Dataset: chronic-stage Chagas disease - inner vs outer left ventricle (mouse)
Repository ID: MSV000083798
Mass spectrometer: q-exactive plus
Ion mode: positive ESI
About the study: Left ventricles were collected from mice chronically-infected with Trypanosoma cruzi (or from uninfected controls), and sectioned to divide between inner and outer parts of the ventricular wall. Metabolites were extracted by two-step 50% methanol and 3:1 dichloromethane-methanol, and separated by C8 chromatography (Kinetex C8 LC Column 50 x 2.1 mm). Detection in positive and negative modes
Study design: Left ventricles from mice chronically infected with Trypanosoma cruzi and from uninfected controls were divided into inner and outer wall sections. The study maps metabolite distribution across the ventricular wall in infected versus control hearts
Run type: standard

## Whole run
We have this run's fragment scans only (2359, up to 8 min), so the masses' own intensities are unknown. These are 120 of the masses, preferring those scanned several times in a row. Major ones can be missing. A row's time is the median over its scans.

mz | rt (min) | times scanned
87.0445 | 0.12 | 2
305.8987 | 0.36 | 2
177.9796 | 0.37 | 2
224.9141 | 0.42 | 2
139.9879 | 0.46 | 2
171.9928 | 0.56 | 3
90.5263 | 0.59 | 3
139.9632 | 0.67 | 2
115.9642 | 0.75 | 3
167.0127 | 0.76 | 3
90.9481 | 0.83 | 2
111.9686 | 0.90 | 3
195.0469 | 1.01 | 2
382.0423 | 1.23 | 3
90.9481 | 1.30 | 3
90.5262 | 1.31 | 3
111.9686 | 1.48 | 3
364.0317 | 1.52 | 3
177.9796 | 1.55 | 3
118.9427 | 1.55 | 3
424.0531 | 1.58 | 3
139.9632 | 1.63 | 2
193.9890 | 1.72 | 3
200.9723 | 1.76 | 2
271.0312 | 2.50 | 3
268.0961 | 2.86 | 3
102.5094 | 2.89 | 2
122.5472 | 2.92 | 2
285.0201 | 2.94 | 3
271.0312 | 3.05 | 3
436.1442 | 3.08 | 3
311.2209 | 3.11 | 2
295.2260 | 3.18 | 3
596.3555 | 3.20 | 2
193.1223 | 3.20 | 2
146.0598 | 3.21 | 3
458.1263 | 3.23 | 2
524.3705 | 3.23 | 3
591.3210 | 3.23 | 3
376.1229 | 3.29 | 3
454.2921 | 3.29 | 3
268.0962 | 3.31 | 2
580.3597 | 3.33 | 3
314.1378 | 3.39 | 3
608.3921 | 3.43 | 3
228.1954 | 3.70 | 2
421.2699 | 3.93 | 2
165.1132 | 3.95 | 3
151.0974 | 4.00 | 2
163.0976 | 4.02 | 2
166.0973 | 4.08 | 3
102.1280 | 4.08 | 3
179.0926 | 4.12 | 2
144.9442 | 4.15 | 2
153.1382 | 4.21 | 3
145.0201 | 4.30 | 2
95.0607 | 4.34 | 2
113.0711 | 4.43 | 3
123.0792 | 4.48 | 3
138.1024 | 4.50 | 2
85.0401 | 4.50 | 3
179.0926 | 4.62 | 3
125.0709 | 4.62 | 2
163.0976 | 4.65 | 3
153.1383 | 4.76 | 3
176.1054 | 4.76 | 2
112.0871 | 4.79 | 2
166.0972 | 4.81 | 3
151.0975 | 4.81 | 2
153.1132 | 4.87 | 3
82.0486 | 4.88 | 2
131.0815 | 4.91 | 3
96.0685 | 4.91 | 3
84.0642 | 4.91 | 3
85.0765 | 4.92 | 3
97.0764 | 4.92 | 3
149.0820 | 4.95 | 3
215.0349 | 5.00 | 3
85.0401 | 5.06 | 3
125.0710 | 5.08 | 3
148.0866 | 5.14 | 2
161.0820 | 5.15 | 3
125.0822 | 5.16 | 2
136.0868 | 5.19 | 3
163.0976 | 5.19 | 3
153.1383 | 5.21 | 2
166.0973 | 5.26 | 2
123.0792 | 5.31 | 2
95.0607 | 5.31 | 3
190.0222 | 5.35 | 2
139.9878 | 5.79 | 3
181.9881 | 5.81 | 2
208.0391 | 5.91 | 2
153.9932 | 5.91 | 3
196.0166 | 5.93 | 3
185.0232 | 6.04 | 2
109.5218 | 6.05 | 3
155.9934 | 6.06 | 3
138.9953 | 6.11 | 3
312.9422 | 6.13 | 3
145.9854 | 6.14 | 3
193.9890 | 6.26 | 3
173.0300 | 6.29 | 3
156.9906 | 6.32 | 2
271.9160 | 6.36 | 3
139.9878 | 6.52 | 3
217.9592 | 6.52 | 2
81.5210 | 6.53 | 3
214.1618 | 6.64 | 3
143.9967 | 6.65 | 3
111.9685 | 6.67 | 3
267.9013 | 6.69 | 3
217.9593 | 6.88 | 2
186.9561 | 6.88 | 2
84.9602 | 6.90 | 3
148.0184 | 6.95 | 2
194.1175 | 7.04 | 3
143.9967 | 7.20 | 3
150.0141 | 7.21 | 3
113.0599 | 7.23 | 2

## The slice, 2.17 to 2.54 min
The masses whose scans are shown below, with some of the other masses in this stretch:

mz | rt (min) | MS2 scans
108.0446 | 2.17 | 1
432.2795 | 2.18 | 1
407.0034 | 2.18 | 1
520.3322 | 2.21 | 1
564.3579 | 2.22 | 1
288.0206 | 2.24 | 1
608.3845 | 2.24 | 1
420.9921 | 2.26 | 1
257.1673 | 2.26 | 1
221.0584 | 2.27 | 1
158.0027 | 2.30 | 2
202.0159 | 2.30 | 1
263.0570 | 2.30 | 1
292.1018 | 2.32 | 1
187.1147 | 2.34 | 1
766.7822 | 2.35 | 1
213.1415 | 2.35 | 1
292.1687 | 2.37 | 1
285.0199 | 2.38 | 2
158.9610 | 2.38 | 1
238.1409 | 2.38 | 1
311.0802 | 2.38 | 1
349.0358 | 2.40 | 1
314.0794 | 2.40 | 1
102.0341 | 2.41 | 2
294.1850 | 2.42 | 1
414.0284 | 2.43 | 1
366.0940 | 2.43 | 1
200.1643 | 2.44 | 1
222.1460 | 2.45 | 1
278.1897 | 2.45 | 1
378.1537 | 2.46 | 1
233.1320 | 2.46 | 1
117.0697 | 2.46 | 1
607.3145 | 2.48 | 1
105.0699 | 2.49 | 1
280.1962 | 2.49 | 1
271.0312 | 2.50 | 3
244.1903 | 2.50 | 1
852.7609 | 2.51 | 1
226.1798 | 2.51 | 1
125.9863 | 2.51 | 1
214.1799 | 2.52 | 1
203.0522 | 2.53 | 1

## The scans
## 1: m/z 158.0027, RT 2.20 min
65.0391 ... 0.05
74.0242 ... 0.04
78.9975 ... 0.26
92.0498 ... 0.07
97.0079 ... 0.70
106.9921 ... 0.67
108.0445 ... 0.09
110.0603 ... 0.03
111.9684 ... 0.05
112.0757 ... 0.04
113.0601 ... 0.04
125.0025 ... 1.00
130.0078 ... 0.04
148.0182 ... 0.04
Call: No annotation.

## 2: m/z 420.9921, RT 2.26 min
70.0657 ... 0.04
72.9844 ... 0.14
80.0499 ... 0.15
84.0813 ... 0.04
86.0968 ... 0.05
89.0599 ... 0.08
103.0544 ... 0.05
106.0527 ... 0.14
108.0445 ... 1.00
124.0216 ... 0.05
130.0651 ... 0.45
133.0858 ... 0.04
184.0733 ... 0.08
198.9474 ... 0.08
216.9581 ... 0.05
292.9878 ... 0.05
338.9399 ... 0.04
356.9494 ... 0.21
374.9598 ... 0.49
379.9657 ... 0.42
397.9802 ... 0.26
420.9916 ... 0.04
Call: By mass alone: 130.0651 C9H8N+, 108.0445 C6H6NO+, 89.0599 C4H9O2+, 80.0499 C5H6N+.

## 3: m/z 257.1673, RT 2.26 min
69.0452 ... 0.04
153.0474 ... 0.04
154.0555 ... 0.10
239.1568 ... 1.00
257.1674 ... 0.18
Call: Best ion formula, uncertain: C13H25N2OS+.

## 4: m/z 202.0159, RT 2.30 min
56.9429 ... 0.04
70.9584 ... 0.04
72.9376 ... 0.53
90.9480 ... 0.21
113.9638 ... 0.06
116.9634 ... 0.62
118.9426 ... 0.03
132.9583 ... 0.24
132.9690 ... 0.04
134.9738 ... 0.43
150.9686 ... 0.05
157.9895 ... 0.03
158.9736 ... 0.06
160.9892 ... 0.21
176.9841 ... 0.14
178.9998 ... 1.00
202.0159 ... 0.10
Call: Likely inorganic or metal-containing ion.

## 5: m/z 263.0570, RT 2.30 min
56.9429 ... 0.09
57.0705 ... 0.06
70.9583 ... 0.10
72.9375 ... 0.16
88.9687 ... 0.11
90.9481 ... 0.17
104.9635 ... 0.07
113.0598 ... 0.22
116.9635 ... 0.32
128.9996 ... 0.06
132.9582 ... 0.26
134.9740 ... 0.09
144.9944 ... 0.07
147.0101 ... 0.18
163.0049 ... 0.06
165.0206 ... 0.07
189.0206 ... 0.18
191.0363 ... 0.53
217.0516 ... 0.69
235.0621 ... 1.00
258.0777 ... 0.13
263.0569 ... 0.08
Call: Probably not a sample metabolite as such: iron adduct ion, FeC9H19O5+.

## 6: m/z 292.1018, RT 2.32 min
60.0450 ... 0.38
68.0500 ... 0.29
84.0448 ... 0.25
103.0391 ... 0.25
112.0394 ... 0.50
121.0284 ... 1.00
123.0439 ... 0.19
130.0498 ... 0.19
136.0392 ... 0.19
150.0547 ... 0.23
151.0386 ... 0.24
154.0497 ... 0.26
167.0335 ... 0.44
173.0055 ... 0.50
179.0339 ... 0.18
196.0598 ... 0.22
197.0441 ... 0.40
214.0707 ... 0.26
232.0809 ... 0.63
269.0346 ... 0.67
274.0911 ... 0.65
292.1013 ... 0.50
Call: Tentatively N-acetylneuraminate, CC(=O)NC1C(O)CC(O)(C(=O)O)OC1C(O)C(O)CO (C11H19NO9, [M+H-H2O]+).
Ranked candidates:
N-acetylneuraminate, CC(=O)NC1C(O)CC(O)(C(=O)O)OC1C(O)C(O)CO as [M+H-H2O]+ (0.51)
5-N-Acetyl-2-deoxy-2,3-didehydro-neuraminic acid, CC(=O)NC1C(O)C=C(C(=O)O)OC1C(O)C(O)CO as [M+H]+ (0.15)
CC(=O)NC1C(O)CC2(O)OC1C(C(O)CO)OC2=O as [M+H]+ (0.05)
CC(=O)NC1C2CC(O)(OC1C(O)C(O)CO)C(=O)O2 as [M+H]+ (0.05)
CC(=O)NC(C(O)C(O)CO)C1OC(O)(C(=O)O)CC1O as [M+H-H2O]+ (0.05)
other (0.19)
Assigned peaks:
292.1013 C11H18NO8+ precursor
232.0809 C9H14NO6+ (loss of C2H4O2)
214.0707 C9H12NO5+ (loss of C2H6O3)
197.0441 C9H9O5+
196.0598 C9H10NO4+
179.0339 C9H7O4+
167.0335 C8H7O4+
154.0497 C7H8NO3+ (loss of C4H10O5)
151.0386 C8H7O3+
150.0547 C8H8NO2+
136.0392 C7H6NO2+
130.0498 C5H8NO3+ (loss of C6H10O5)
123.0439 C7H7O2+ (loss of C4H11NO6)
121.0284 C7H5O2+
112.0394 C5H6NO2+ (loss of C6H12O6)
103.0391 C4H7O3+ (loss of C7H11NO5)
84.0448 C4H6NO+
68.0500 C4H6N+
60.0450 C2H6NO+

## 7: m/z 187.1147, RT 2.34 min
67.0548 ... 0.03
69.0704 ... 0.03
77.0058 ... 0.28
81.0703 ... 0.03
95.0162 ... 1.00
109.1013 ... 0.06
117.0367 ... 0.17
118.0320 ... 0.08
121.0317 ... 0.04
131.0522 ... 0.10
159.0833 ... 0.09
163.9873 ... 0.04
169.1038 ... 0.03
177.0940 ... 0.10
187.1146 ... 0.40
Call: Best ion formula, uncertain: C10H19OS+. The call may need more than this one scan. Much of the strong signal is not assigned to this ion.

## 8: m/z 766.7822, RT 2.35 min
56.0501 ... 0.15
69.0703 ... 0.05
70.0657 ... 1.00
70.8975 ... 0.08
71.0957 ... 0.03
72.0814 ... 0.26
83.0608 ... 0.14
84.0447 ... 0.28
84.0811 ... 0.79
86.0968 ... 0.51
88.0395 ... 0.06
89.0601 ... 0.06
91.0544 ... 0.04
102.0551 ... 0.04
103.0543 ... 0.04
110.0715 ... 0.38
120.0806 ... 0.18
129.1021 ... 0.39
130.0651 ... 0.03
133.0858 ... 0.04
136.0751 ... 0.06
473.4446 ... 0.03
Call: By mass alone: 129.1021 C6H13N2O+, 120.0806 C8H10N+, 110.0715 C5H8N3+, 89.0601 C4H9O2+, 88.0395 C3H6NO2+, 86.0968 C5H12N+, 84.0811 C5H10N+, 84.0447 C4H6NO+, 83.0608 C4H7N2+, 70.0657 C4H8N+, 56.0501 C3H6N+.

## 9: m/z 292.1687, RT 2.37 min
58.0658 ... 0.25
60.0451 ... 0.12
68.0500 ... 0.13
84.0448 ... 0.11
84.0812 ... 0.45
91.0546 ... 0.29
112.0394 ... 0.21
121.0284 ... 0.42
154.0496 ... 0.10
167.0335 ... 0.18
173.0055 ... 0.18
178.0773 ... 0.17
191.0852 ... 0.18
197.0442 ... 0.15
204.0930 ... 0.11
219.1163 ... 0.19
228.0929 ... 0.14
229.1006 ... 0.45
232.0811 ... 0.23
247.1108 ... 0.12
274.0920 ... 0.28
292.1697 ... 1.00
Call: Best ion formula, uncertain: C20H22NO+.
Ranked candidates for C20H21NO [M+H]+:
Cotriptyline, CN(C)CC(=O)C=C1c2ccccc2CCc2ccccc21 (0.46)
other (0.54)
Assigned peaks:
292.1697 C20H22NO+ precursor
229.1006 C18H13+
228.0929 C18H12+•
219.1163 C17H15+ (loss of C3H7NO)
204.0930 C16H12+•
191.0852 C15H11+ (loss of C5H11NO)
178.0773 C14H10+•
91.0546 C7H7+
84.0812 C5H10N+
84.0448 C4H6NO+
68.0500 C4H6N+
60.0451 C2H6NO+
58.0658 C3H8N+

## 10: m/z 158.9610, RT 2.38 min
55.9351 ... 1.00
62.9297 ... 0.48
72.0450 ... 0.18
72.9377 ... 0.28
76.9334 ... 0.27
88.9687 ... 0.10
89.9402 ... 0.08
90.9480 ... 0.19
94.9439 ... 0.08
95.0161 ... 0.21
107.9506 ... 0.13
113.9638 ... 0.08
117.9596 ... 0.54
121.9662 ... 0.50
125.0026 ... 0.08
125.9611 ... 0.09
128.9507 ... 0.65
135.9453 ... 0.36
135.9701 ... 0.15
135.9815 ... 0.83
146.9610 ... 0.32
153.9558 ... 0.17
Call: Likely inorganic or metal-containing ion.

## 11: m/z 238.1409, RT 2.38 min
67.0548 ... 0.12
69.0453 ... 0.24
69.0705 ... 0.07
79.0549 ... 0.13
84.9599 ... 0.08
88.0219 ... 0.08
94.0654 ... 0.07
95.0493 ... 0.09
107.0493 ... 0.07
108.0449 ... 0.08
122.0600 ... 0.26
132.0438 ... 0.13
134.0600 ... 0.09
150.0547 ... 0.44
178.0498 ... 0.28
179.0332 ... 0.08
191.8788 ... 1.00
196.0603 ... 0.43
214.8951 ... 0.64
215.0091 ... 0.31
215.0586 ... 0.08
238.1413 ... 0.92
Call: The ion is C11H21NNaO3+. Another ion of the same compound would help confirm this. Much of the strong signal is not assigned to this ion.

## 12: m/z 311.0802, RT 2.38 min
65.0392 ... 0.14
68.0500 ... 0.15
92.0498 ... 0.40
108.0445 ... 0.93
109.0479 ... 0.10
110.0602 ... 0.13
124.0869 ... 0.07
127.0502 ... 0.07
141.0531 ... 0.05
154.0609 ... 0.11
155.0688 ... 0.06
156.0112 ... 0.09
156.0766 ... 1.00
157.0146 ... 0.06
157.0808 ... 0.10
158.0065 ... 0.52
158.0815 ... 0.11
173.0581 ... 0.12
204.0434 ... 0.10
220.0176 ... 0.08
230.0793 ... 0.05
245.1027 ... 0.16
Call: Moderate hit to Sulfadimethoxine, COc1cc(NS(=O)(=O)c2ccc(N)cc2)nc(OC)n1; C12H14N4O4S as [M+H]+. The formula is firmer than the structure. The spectrum does not separate it from Sulfadoxine (COc1ncnc(NS(=O)(=O)c2ccc(N)cc2)c1OC).
Assigned peaks:
245.1027 C12H13N4O2+ (loss of H2O2S)
173.0581 C9H7N3O+•
156.0766 C6H10N3O2+ (loss of C6H5NO2S)
156.0112 C6H6NO2S+ (loss of C6H9N3O2)
154.0609 C6H8N3O2+ (loss of C6H7NO2S)
127.0502 C5H7N2O2+ (loss of C7H8N2O2S)
110.0602 C6H8NO+
108.0445 C6H6NO+
92.0498 C6H6N+
68.0500 C4H6N+
65.0392 C5H5+

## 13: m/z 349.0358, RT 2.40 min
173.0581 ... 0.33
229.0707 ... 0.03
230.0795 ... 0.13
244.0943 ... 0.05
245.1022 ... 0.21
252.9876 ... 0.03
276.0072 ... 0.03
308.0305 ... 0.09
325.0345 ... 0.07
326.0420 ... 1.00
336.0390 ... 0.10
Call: Elutes with scan 12, and together they fit one molecule, C12H14N4O4S, as [M+H]+ there and [M+K]+ here. That would make the ion C12H14KN4O4S+.

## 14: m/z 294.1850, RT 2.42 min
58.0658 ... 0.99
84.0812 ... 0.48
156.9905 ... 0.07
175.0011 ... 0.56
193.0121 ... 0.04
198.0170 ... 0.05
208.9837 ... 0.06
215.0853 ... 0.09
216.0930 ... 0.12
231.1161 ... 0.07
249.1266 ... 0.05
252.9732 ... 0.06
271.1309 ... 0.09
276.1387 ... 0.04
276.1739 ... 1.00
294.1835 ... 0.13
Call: The ion is C20H24NO+.
Assigned peaks:
294.1835 C20H24NO+ precursor
216.0930 C17H12+•
84.0812 C5H10N+
58.0658 C3H8N+

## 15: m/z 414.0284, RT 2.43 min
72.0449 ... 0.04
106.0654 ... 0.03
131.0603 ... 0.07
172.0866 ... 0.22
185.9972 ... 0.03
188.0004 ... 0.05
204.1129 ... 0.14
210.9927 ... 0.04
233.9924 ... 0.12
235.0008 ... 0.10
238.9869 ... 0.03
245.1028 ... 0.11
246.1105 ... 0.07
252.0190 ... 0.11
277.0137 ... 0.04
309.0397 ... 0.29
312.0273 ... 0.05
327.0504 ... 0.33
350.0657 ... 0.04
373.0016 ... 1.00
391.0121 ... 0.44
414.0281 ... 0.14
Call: By mass alone: 172.0866 C10H10N3+, 131.0603 C8H7N2+.

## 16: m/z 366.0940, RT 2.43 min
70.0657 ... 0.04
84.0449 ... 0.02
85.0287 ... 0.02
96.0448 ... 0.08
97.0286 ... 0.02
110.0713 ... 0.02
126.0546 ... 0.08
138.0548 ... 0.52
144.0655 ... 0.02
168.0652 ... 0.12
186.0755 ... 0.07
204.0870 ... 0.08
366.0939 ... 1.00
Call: By mass alone: 138.0548 C7H8NO2+, 96.0448 C5H6NO+, 70.0657 C4H8N+.

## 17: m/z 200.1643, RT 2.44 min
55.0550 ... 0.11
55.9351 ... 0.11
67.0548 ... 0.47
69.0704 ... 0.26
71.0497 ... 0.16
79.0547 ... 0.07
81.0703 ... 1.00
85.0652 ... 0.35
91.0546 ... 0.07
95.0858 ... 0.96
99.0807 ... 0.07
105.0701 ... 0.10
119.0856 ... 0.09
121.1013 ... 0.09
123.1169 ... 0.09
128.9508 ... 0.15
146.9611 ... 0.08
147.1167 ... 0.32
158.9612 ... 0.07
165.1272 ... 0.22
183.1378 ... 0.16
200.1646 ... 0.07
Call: The ion is C11H22NO2+.
Assigned peaks:
200.1646 C11H22NO2+ precursor
183.1378 C11H19O2+ (loss of NH3)
165.1272 C11H17O+ (loss of H2O + NH3)
147.1167 C11H15+ (loss of 2 H2O + NH3)
123.1169 C9H15+ (loss of C2H7NO2)
121.1013 C9H13+
119.0856 C9H11+
105.0701 C8H9+
99.0807 C6H11O+ (loss of C5H11NO)
95.0858 C7H11+ (loss of C4H11NO2)
91.0546 C7H7+
85.0652 C5H9O+ (loss of C6H13NO)
81.0703 C6H9+ (loss of C5H13NO2)
79.0547 C6H7+
71.0497 C4H7O+ (loss of C7H15NO)
69.0704 C5H9+ (loss of C6H13NO2)
67.0548 C5H7+ (loss of C6H15NO2)
55.0550 C4H7+ (loss of C7H15NO2)

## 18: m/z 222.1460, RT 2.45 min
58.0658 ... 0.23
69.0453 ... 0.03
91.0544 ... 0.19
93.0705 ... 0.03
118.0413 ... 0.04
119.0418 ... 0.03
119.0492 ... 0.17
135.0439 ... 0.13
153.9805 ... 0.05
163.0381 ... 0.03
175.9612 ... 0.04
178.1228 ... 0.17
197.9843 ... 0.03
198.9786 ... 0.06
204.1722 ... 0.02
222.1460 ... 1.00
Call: The ion is C11H21NNaO2+. Another ion of the same compound would help confirm this.

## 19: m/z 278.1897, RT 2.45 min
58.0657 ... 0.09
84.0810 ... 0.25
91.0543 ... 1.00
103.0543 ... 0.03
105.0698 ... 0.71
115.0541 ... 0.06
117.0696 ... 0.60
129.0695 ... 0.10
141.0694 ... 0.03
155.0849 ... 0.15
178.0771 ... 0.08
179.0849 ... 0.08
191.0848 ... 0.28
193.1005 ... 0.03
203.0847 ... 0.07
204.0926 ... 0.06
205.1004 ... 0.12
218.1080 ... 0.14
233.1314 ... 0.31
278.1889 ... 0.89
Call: Candidate ion formulas, none certain: C20H24N+, score 0.81. The first would be C20H23N as [M+H]+. Under C20H24N+: fragment formulas: 191.0848 C15H11+, 179.0849 C14H11+, 155.0849 C12H11+, 129.0695 C10H9+, 117.0696 C9H9+, 115.0541 C9H7+, 105.0698 C8H9+, 91.0543 C7H7+, 84.0810 C5H10N+, 58.0657 C3H8N+.

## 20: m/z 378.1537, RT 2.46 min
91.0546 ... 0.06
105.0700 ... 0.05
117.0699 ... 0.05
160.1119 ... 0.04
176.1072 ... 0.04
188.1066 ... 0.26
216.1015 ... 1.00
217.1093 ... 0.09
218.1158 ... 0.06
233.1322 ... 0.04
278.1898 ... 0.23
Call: The ion is C19H24NO7+.
Assigned peaks:
233.1322 C18H17+
216.1015 C13H14NO2+ (loss of C6H10O5)
188.1066 C12H14NO+ (loss of C7H10O6)
176.1072 C11H14NO+
160.1119 C11H14N+
117.0699 C9H9+
105.0700 C8H9+
91.0546 C7H7+

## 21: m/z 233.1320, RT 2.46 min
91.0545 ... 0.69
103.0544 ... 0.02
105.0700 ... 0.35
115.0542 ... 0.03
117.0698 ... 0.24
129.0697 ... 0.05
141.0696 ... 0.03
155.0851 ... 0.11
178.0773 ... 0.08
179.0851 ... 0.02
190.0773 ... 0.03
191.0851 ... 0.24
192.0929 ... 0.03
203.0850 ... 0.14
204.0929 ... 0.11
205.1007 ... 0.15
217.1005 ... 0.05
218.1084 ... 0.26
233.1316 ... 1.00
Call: The ion is C18H17+.
Ranked candidates:
C=CC=C1c2ccccc2CCc2ccccc21 as [M+H]+ (0.11)
OCCC=C1c2ccccc2CCc2ccccc21 as [M+H-H2O]+ (0.03)
other (0.86)
Assigned peaks:
233.1316 C18H17+ precursor
218.1084 C17H14+•
217.1005 C17H13+ (loss of CH4)
205.1007 C16H13+ (loss of C2H4)
204.0929 C16H12+•
203.0850 C16H11+ (loss of C2H6)
191.0851 C15H11+ (loss of C3H6)
178.0773 C14H10+•
155.0851 C12H11+ (loss of C6H6)
141.0696 C11H9+ (loss of C7H8)
129.0697 C10H9+ (loss of C8H8)
117.0698 C9H9+ (loss of C9H8)
115.0542 C9H7+ (loss of C9H10)
105.0700 C8H9+ (loss of C10H8)
91.0545 C7H7+ (loss of C11H10)

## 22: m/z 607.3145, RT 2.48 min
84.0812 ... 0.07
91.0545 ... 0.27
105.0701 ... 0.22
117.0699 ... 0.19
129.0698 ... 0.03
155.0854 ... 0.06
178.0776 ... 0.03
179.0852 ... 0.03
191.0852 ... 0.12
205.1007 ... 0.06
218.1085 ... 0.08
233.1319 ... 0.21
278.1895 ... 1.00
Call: Candidate ion formulas, none certain: C30H47N4O7S+, score 0.09. By mass alone: 155.0854 C12H11+, 117.0699 C9H9+, 105.0701 C8H9+, 91.0545 C7H7+, 84.0812 C5H10N+.

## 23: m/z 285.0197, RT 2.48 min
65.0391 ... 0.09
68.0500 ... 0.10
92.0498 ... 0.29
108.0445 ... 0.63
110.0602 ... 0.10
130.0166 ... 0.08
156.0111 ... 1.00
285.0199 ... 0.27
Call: Sulfachloropyridazine, C10H9ClN4O2S, [M+H]+, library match (level 2). SMILES Nc1ccc(S(=O)(=O)Nc2ccc(Cl)nn2)cc1.
Assigned peaks:
285.0199 C10H10ClN4O2S+ precursor
156.0111 C6H6NO2S+ (piece *S(=O)(=O)c1ccc(N)cc1)
130.0166 C4H5ClN3+ (piece *Nc1ccc(Cl)nn1)
110.0602 C6H8NO+ (loss of C4H2ClN3OS)
108.0445 C6H6NO+ (loss of C4H4ClN3OS)
92.0498 C6H6N+ (piece *c1ccc(N)cc1)
68.0500 C4H6N+
65.0391 C5H5+

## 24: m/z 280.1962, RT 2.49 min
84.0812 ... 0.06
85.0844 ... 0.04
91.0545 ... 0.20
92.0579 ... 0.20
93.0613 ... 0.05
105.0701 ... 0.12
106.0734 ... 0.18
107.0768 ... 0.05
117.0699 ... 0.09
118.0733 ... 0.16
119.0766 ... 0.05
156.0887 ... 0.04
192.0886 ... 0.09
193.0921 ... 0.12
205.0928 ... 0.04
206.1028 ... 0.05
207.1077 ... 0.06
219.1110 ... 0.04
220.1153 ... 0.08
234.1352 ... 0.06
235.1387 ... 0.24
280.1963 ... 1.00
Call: Losses from the precursor: C2H7N to 235.1387.

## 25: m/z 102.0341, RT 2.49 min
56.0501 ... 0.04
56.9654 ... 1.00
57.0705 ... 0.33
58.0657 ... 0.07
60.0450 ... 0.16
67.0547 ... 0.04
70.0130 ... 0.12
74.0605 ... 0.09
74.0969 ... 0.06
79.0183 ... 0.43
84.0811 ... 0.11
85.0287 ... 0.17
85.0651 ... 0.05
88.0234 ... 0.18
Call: Unassigned.

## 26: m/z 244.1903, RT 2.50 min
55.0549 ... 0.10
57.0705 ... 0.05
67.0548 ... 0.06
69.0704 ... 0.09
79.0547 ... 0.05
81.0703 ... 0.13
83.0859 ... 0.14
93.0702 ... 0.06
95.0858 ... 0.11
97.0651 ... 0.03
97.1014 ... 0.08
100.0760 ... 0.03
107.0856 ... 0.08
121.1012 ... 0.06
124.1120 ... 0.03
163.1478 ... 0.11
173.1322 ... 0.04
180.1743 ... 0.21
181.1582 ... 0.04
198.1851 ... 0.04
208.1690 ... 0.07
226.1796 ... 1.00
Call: C13H26NO3+; most likely C13H25NO3 as [M+H]+. No structure assigned.
Ranked candidates for C13H25NO3 [M+H]+:
13-amino-13-oxotridecanoic acid, NC(=O)CCCCCCCCCCCC(=O)O (in silico) (0.21)
other (0.79)
Assigned peaks:
226.1796 C13H24NO2+ (loss of H2O)
208.1690 C13H22NO+ (loss of 2 H2O)
181.1582 C12H21O+ (loss of CH5NO2)
180.1743 C12H22N+ (loss of CH2O2 + H2O)
163.1478 C12H19+
121.1012 C9H13+
107.0856 C8H11+
97.1014 C7H13+ (loss of C6H13NO3)
95.0858 C7H11+ (loss of C6H15NO3)
93.0702 C7H9+
83.0859 C6H11+ (loss of C7H15NO3)
81.0703 C6H9+ (loss of C7H17NO3)
79.0547 C6H7+
69.0704 C5H9+ (loss of C8H17NO3)
67.0548 C5H7+ (loss of C8H19NO3)
57.0705 C4H9+ (loss of C9H17NO3)
55.0549 C4H7+ (loss of C9H19NO3)

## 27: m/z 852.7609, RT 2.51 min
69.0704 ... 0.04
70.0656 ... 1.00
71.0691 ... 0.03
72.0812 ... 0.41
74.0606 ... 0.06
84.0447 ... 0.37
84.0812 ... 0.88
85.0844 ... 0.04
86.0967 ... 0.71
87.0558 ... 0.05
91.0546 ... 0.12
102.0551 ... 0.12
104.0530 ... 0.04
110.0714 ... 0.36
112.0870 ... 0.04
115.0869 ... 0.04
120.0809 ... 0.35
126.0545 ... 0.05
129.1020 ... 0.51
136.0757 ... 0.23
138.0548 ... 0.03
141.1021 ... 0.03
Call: By mass alone: 136.0757 C8H10NO+, 129.1020 C6H13N2O+, 120.0809 C8H10N+, 110.0714 C5H8N3+, 102.0551 C4H8NO2+, 91.0546 C7H7+, 86.0967 C5H12N+, 84.0812 C5H10N+, 84.0447 C4H6NO+, 74.0606 C3H8NO+, 72.0812 C4H10N+, 70.0656 C4H8N+.

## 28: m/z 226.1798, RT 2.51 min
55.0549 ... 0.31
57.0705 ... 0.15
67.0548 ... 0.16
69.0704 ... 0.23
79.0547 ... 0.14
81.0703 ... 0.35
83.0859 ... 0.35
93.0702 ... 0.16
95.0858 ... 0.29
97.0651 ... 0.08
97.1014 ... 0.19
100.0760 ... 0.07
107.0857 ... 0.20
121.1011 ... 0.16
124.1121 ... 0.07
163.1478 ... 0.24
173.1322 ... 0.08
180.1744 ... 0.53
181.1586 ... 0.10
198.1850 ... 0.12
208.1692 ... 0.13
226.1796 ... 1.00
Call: Comes out with scan 26, and together they fit one molecule, C13H25NO3, as [M+H]+ there and [M+H-H2O]+ here. The ion is then C13H24NO2+.
Assigned peaks:
226.1796 C13H24NO2+ precursor
181.1586 C12H21O+ (loss of CH3NO)
180.1744 C12H22N+ (loss of CH2O2)
163.1478 C12H19+ (loss of CH5NO2)
124.1121 C8H14N+ (loss of C5H10O2)
121.1011 C9H13+ (loss of C4H11NO2)
107.0857 C8H11+ (loss of C5H13NO2)
100.0760 C5H10NO+ (loss of C8H14O)
97.1014 C7H13+ (loss of C6H11NO2)
97.0651 C6H9O+ (loss of C7H15NO)
95.0858 C7H11+ (loss of C6H13NO2)
93.0702 C7H9+ (loss of C6H15NO2)
83.0859 C6H11+ (loss of C7H13NO2)
81.0703 C6H9+ (loss of C7H15NO2)
79.0547 C6H7+ (loss of C7H17NO2)
69.0704 C5H9+ (loss of C8H15NO2)
67.0548 C5H7+ (loss of C8H17NO2)
57.0705 C4H9+ (loss of C9H15NO2)
55.0549 C4H7+ (loss of C9H17NO2)

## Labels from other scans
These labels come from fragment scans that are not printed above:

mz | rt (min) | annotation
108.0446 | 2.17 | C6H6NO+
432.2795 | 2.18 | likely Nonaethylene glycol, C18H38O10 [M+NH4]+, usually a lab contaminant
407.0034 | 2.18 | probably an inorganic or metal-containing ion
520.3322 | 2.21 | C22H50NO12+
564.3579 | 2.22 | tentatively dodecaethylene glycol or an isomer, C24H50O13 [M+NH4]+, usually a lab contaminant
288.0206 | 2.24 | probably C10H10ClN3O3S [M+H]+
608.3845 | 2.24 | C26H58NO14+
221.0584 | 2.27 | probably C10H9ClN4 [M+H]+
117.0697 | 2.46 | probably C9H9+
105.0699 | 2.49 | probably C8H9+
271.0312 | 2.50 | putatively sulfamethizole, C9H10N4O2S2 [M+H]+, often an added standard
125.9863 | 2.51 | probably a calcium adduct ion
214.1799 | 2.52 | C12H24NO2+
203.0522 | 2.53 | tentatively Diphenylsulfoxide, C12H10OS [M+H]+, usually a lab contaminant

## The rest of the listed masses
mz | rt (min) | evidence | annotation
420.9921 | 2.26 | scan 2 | unknown
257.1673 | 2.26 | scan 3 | tentatively C13H25N2OS+
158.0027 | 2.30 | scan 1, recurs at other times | unknown (perhaps background, or a peak's tail)
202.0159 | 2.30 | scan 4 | probably an inorganic or metal-containing ion
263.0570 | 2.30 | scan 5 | probably an iron adduct ion
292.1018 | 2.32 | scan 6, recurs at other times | tentatively N-acetylneuraminate, C11H19NO9 [M+H-H2O]+ (perhaps background, or a peak's tail)
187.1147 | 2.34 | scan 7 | tentatively C10H19OS+ (the spectrum may be mixed)
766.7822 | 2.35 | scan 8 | unknown
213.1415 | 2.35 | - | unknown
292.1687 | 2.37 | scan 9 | tentatively C20H22NO+
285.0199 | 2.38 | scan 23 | putatively Sulfachloropyridazine, C10H9ClN4O2S [M+H]+, often an added standard
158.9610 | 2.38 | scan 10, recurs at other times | probably an inorganic or metal-containing ion (perhaps background, or a peak's tail)
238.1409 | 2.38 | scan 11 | probably C11H21NNaO3+ (the spectrum may be mixed)
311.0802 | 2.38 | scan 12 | tentatively Sulfadimethoxine or an isomer, C12H14N4O4S [M+H]+, often an added standard
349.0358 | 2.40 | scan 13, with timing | probably [M+K]+ of the molecule that gives 311.0802 (tentatively Sulfadimethoxine or an isomer), often an added standard
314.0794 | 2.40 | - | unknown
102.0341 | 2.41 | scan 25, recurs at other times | unknown (perhaps background, or a peak's tail)
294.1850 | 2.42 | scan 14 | C20H24NO+
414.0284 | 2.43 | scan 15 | unknown
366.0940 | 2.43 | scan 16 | unknown
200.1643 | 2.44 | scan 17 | C11H22NO2+
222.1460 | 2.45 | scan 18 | probably C11H21NNaO2+
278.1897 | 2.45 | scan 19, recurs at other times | unknown (perhaps background, or a peak's tail)
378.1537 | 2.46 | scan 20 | C19H24NO7+
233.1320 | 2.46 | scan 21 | C18H17+
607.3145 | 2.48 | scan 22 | unknown
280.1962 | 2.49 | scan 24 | unknown
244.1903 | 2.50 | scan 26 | probably C13H25NO3 [M+H]+
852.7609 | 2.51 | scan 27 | unknown
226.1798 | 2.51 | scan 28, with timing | probably [M+H-H2O]+ of the molecule that gives 244.1903 (C13H25NO3)

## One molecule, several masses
- At 2.38 min, 2 masses probably come from one molecule, tentatively Sulfadimethoxine or an isomer (C12H14N4O4S), often an added standard: 311.0802 [M+H]+ and 349.0358 [M+K]+.
- At 2.50 min, 2 masses probably come from one molecule, C13H25NO3: 244.1903 [M+H]+ and 226.1798 [M+H-H2O]+.